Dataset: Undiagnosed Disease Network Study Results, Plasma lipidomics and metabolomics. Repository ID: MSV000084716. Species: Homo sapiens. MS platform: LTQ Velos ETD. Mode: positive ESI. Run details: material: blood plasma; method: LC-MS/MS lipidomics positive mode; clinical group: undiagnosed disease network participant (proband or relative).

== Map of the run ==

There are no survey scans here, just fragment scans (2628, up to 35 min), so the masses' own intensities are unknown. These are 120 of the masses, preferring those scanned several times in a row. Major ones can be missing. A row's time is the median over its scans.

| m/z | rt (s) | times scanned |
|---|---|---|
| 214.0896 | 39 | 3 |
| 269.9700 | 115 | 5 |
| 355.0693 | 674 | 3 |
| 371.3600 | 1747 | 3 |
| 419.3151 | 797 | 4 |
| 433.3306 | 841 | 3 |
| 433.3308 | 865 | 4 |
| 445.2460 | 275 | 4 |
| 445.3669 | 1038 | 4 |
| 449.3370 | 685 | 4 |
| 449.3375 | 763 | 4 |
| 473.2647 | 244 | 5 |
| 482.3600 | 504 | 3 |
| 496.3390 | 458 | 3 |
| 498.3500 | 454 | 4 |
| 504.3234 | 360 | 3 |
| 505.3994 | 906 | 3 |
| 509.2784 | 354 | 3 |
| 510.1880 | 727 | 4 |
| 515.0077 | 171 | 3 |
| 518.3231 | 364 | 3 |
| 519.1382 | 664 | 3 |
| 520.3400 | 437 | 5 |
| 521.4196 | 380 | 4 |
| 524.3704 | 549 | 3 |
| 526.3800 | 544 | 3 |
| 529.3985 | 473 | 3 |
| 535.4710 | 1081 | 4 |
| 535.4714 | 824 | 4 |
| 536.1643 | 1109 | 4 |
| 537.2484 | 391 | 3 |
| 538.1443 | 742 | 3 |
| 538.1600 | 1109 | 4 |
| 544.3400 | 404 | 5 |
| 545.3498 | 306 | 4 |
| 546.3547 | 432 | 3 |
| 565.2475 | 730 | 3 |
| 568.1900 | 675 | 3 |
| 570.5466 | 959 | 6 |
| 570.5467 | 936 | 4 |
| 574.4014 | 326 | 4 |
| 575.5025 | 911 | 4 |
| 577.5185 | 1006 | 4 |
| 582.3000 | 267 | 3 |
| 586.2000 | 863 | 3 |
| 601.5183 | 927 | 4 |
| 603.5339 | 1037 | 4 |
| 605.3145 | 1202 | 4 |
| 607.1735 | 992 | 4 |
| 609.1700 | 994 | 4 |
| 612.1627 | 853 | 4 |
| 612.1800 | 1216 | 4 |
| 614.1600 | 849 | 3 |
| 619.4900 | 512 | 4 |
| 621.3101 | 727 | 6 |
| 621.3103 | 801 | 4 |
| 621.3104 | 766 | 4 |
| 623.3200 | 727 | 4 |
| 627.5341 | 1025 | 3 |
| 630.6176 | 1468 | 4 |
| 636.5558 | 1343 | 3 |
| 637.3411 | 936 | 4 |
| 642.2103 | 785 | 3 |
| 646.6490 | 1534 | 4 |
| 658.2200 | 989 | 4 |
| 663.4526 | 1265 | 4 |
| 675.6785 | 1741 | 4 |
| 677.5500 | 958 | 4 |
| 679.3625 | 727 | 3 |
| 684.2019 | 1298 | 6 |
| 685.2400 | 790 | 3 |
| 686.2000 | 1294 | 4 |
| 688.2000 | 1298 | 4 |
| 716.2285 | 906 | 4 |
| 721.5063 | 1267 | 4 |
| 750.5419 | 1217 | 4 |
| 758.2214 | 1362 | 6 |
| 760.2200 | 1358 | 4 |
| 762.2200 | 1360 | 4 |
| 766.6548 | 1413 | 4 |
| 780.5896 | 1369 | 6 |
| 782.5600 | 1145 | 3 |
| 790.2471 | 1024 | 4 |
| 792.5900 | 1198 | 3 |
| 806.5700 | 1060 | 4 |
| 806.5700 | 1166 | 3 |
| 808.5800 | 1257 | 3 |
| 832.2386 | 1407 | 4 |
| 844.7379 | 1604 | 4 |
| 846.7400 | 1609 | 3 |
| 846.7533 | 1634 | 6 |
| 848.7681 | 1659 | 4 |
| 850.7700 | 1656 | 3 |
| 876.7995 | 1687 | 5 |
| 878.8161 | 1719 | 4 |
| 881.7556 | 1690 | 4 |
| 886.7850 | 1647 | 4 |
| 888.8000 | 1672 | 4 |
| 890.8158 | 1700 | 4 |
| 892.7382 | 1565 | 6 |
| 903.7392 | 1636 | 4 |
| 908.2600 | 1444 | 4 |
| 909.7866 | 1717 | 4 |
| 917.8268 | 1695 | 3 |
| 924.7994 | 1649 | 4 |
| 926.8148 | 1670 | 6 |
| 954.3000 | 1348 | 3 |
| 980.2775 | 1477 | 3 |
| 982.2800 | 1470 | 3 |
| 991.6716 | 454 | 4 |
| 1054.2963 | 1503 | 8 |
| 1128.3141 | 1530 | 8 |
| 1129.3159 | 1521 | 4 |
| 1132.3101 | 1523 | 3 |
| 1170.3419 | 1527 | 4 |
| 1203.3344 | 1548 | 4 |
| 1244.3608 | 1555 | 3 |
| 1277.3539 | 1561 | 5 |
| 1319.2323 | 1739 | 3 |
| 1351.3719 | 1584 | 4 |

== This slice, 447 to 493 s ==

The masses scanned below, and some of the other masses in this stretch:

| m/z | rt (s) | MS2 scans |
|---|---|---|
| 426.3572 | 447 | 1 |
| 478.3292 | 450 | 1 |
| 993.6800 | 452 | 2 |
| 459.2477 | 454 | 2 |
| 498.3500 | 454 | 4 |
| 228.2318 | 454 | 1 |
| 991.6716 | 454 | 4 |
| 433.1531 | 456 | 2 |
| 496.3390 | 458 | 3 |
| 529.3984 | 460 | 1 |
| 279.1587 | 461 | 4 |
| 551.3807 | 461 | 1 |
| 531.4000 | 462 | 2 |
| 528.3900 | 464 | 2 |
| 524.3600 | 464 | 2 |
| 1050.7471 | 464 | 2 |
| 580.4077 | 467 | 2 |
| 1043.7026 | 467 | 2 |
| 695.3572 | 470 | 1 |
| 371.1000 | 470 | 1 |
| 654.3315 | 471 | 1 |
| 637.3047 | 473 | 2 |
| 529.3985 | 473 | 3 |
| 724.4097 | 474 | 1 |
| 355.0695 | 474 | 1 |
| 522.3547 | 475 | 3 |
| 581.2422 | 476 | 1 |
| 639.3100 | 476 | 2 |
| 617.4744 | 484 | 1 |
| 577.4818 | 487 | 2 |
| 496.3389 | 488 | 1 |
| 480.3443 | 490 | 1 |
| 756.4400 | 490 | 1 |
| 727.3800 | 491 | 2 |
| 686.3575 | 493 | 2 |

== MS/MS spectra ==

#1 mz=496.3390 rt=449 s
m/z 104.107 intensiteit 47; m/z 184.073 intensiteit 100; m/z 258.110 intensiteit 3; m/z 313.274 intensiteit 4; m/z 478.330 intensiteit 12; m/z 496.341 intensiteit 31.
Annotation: Fragments are those of a lysophosphatidylcholine. Mass fits LPC 16:0, C24H50NO7P, as [M+H]+.
Peak assignments:
  104.107 C5H14NO+
  184.073 C5H15NO4P+
  478.330 C24H49NO6P+ (H2O lost)
  496.341 precursor

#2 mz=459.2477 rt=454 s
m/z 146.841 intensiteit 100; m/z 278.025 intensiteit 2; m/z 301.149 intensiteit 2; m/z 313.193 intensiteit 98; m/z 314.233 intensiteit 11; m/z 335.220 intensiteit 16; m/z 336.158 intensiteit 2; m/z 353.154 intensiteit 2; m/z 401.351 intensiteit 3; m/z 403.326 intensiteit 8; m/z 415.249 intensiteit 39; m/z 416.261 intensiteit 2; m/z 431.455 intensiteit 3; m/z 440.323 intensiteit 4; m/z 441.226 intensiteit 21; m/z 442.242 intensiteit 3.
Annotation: Best ion formula, uncertain: C21H41NaO7P+. A better scan would help confirm this.

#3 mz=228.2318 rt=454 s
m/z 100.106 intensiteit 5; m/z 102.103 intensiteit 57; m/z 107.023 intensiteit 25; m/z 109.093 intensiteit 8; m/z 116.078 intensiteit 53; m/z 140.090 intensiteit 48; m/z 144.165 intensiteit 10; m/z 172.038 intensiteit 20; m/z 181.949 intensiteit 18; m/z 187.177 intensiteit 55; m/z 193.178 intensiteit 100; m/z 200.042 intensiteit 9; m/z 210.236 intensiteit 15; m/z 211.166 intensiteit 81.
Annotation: Best ion formula, uncertain: C14H30NO+. A better scan would help confirm this. Much of the strong signal is not assigned to this ion.

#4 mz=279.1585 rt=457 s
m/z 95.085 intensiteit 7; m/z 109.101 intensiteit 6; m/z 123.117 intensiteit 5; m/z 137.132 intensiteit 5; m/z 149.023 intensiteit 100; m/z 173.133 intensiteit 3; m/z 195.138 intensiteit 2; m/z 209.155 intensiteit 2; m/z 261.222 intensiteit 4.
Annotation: [M+H]+ of C16H22O4. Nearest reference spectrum Dibutyl phthalate, C(CCC)OC(=O)c1ccccc1C(=O)OCCCC; the fit is partial, so an isomer is as likely. Compound class: Benzenoids > Benzene and substituted derivatives.
Peak assignments:
  95.085 C7H11+
  109.101 C8H13+
  123.117 C9H15+
  137.132 C10H17+
  149.023 C8H5O3+

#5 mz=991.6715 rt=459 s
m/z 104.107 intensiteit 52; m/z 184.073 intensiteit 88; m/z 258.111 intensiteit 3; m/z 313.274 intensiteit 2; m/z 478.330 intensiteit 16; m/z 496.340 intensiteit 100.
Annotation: Comes out with scan 1, and the two masses fit one molecule, C24H50NO7P, as [M+H]+ there and [2M+H]+ here. So this ion is probably C48H101N2O14P2+.
Peak assignments:
  104.107 C5H14NO+
  184.073 C5H15NO4P+
  478.330 C24H49NO6P+

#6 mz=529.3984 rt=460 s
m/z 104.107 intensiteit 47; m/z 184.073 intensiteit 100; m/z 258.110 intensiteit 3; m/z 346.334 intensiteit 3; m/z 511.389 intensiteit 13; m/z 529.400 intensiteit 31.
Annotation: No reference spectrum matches. Formula candidates: C32H53N2O4+, score 0.87. The first would be C32H52N2O4 as [M+H]+. Assuming C32H53N2O4+: fragment formulas: 511.389 C32H51N2O3+, 104.107 C5H14NO+. Mass differences fit H2O to 511.389.

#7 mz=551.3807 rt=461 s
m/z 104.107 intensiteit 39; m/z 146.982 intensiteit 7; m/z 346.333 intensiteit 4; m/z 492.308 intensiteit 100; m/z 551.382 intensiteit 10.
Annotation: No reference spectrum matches. No confident formula. Mass differences fit C3H9N to 492.308. By mass alone: 104.107 C5H14NO+.

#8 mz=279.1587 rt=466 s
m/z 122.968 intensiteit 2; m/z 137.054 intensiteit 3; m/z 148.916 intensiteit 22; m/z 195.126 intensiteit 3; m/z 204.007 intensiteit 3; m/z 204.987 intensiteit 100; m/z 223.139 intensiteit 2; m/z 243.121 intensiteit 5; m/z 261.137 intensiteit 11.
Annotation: Composition C16H23O4+; not identified further. A better scan would help confirm this. Much of the strong signal is not assigned to this ion.

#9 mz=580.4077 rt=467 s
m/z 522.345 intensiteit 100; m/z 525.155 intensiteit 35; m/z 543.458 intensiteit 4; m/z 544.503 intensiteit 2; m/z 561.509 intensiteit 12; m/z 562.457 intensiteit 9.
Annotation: Best ion formula, uncertain: C28H59N3O7P+. A better scan would help confirm this.

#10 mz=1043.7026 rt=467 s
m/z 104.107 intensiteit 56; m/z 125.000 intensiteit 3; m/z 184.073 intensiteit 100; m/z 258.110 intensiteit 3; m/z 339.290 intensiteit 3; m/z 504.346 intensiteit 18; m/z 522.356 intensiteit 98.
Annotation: Composition C52H105N2O14P2+; not identified further. Class: Glycerophospholipids.
Peak assignments:
  104.107 C5H14NO+
  184.073 C5H15NO4P+

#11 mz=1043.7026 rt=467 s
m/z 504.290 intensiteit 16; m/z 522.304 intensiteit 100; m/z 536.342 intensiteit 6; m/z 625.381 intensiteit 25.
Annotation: Composition C52H105N2O14P2+; not identified further. A better scan would help confirm this. Much of the strong signal is not assigned to this ion.

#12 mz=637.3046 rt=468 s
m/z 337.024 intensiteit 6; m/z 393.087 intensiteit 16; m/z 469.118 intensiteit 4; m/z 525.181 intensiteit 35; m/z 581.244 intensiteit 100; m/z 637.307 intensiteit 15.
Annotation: Best ion formula, uncertain: C33H51O8P2+. Another ion of the same compound would help confirm this.
Peak assignments:
  337.024 C11H15O8P2+
  393.087 C15H23O8P2+
  525.181 C25H35O8P2+
  581.244 C29H43O8P2+ (C4H8 lost)
  637.307 precursor

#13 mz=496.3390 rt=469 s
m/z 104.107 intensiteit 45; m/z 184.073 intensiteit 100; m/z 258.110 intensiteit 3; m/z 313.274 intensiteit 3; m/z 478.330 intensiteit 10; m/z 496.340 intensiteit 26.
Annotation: Fragments are those of a lysophosphatidylcholine. Mass fits LPC 16:0, C24H50NO7P, as [M+H]+.
Peak assignments:
  104.107 C5H14NO+
  184.073 C5H15NO4P+
  478.330 C24H49NO6P+ (H2O lost)
  496.340 precursor

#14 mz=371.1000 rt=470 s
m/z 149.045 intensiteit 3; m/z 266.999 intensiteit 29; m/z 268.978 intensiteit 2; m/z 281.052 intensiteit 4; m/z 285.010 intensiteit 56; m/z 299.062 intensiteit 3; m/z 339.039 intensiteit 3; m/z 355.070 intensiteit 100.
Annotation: Reads as siloxane background ion. A better scan would help confirm this.

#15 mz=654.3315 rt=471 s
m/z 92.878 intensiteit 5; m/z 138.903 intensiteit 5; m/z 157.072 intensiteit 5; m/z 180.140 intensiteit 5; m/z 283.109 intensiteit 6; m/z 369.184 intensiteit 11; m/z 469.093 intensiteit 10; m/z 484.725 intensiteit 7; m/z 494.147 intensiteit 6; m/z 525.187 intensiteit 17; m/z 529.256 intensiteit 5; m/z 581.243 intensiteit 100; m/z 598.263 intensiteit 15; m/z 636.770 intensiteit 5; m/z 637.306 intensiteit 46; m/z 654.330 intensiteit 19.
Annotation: C33H54NO8P2+; most likely C33H50O8P2 as [M+NH4]+. No structure assigned. A better scan would help confirm this.
Peak assignments:
  283.109 C14H20O4P+
  369.184 C19H30O5P+
  581.243 C29H43O8P2+ (C4H11N lost)
  637.306 C33H51O8P2+ (NH3 lost)
  654.330 precursor
Ranked candidates for C33H50O8P2 [M+NH4]+:
  CC(C)(C)c1ccc(OP2(=O)OCC3(CO2)COP(=O)(Oc2ccc(C(C)(C)C)cc2C(C)(C)C)OC3)c(C(C)(C)C)c1 (28%)
  none of these (72%)

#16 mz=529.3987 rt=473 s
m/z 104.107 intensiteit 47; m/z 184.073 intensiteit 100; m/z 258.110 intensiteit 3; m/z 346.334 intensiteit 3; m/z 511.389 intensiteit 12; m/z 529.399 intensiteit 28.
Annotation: The ion is best explained as C32H53N2O4+.
Peak assignments:
  104.107 C5H14NO+
  511.389 C32H51N2O3+ (H2O lost)
  529.399 precursor

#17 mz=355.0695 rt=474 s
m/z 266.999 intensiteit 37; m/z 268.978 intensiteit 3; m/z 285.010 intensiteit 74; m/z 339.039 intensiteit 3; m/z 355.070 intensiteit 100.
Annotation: Reads as siloxane background ion.

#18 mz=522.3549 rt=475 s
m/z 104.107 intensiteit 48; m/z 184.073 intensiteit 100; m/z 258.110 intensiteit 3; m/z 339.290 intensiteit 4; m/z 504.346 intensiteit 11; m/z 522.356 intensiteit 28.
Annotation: lysophosphatidylcholine; LPC 18:1; C26H52NO7P; [M+H]+.
Peak assignments:
  104.107 C5H14NO+
  184.073 C5H15NO4P+
  504.346 C26H51NO6P+ (H2O lost)
  522.356 precursor

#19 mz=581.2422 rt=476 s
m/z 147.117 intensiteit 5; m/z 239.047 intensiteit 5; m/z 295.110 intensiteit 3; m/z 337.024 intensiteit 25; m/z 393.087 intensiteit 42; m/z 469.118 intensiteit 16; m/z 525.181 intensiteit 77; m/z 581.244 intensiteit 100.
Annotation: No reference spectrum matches. Formula candidates: C29H43O8P2+, score 0.25. Mass differences fit C4H8 to 525.181. By mass alone: 147.117 C11H15+.

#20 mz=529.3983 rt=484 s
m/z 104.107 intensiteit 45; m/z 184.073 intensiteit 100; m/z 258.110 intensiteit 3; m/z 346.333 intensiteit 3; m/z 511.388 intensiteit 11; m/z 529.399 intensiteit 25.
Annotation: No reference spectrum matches. Formula candidates: C32H53N2O4+, score 0.77; C25H58N2O7P+, score 0.21. The first would be C32H52N2O4 as [M+H]+. Assuming C32H53N2O4+: fragment formulas: 511.388 C32H51N2O3+, 104.107 C5H14NO+. Mass differences fit H2O to 511.388.

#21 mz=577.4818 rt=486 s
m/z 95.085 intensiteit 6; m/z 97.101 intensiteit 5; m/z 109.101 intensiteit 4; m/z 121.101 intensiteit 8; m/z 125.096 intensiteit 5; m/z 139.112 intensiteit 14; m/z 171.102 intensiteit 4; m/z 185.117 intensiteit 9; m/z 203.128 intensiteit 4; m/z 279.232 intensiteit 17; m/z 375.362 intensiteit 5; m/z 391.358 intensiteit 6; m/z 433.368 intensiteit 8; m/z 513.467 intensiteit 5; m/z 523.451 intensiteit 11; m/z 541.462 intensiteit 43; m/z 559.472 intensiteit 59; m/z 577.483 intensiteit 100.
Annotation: Composition C36H65O5+; not identified further.
Peak assignments:
  95.085 C7H11+
  97.101 C7H13+
  109.101 C8H13+
  121.101 C9H13+
  125.096 C8H13O+
  139.112 C9H15O+
  171.102 C9H15O3+
  185.117 C10H17O3+
  203.128 C10H19O4+
  279.232 C18H31O2+
  375.362 C26H47O+
  391.358 C26H47O2+
  433.368 C28H49O3+
  513.467 C35H61O2+ (CH2O2 + H2O lost)
  523.451 C36H59O2+ (3 H2O lost)
  541.462 C36H61O3+ (2 H2O lost)
  559.472 C36H63O4+ (H2O lost)
  577.483 precursor

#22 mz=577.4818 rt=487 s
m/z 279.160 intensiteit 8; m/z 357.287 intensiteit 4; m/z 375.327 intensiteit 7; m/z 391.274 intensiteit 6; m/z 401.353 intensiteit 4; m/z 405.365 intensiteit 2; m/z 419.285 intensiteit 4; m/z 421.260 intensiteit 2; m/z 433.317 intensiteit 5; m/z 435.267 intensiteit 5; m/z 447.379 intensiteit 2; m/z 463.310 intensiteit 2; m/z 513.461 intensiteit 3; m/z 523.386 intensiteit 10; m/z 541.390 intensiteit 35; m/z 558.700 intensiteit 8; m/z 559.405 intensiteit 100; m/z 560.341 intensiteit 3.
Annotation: Composition C36H65O5+; not identified further. A better scan would help confirm this. Much of the strong signal is not assigned to this ion.

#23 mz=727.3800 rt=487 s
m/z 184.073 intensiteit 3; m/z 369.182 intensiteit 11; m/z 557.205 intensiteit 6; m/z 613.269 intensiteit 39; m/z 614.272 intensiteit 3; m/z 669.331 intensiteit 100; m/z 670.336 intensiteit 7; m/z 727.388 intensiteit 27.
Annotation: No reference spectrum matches. No confident formula.

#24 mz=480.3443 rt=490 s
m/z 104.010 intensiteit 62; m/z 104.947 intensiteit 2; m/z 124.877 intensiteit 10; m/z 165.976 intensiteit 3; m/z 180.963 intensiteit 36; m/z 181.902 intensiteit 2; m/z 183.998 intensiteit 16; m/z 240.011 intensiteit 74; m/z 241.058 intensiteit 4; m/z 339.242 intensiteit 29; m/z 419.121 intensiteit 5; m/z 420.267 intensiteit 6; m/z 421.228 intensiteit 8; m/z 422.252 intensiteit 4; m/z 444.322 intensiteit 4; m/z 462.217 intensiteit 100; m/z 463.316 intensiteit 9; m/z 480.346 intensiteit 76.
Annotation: Best ion formula, uncertain: C24H51NO6P+. A better scan would help confirm this.

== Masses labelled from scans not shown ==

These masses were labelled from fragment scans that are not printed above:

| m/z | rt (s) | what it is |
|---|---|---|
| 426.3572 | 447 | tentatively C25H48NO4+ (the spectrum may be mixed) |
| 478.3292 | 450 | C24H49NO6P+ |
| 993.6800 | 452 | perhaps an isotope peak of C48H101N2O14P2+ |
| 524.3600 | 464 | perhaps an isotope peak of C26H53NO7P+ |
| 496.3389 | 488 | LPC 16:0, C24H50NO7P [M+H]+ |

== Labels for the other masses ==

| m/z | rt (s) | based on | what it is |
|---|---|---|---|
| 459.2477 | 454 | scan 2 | tentatively C21H41NaO7P+ |
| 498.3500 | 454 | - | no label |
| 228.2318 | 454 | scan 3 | tentatively C14H30NO+ (the spectrum may be mixed) |
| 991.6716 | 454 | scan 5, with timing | probably [2M+H]+ of the molecule that gives 496.3390 (LPC 16:0) |
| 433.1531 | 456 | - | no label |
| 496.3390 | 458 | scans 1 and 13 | LPC 16:0, C24H50NO7P [M+H]+ |
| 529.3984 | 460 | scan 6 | no label |
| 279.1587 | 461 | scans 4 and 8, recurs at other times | tentatively Dibutyl phthalate or an isomer, C16H22O4 [M+H]+, usually a lab contaminant (perhaps background, or a peak's tail) |
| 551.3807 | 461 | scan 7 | no label |
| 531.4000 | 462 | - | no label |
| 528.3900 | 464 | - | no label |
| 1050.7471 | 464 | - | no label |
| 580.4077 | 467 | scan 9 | tentatively C28H59N3O7P+ |
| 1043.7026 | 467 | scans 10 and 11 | C52H105N2O14P2+ |
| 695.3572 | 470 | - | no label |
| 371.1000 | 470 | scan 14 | probably a siloxane background ion |
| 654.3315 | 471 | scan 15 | probably C33H50O8P2 [M+NH4]+ |
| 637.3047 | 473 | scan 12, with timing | probably [M+H]+ of the molecule that gives 654.3315 (C33H50O8P2) |
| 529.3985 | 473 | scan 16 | C32H53N2O4+ |
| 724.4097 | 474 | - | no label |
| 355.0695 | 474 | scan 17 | probably a siloxane background ion |
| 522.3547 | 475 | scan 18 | LPC 18:1, C26H52NO7P [M+H]+ |
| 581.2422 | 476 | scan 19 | no label |
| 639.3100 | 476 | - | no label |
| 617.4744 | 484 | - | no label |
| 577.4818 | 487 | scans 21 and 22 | C36H65O5+ |
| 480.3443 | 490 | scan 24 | tentatively C24H51NO6P+ |
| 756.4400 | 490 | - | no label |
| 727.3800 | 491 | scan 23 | no label |
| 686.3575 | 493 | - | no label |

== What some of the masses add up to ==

- At 458 s, 2 masses probably come from one molecule, LPC 16:0 (C24H50NO7P): 496.3390 [M+H]+ and 991.6716 [2M+H]+.
- At 471 s, 2 masses probably come from one molecule, C33H50O8P2: 654.3315 [M+NH4]+ and 637.3047 [M+H]+.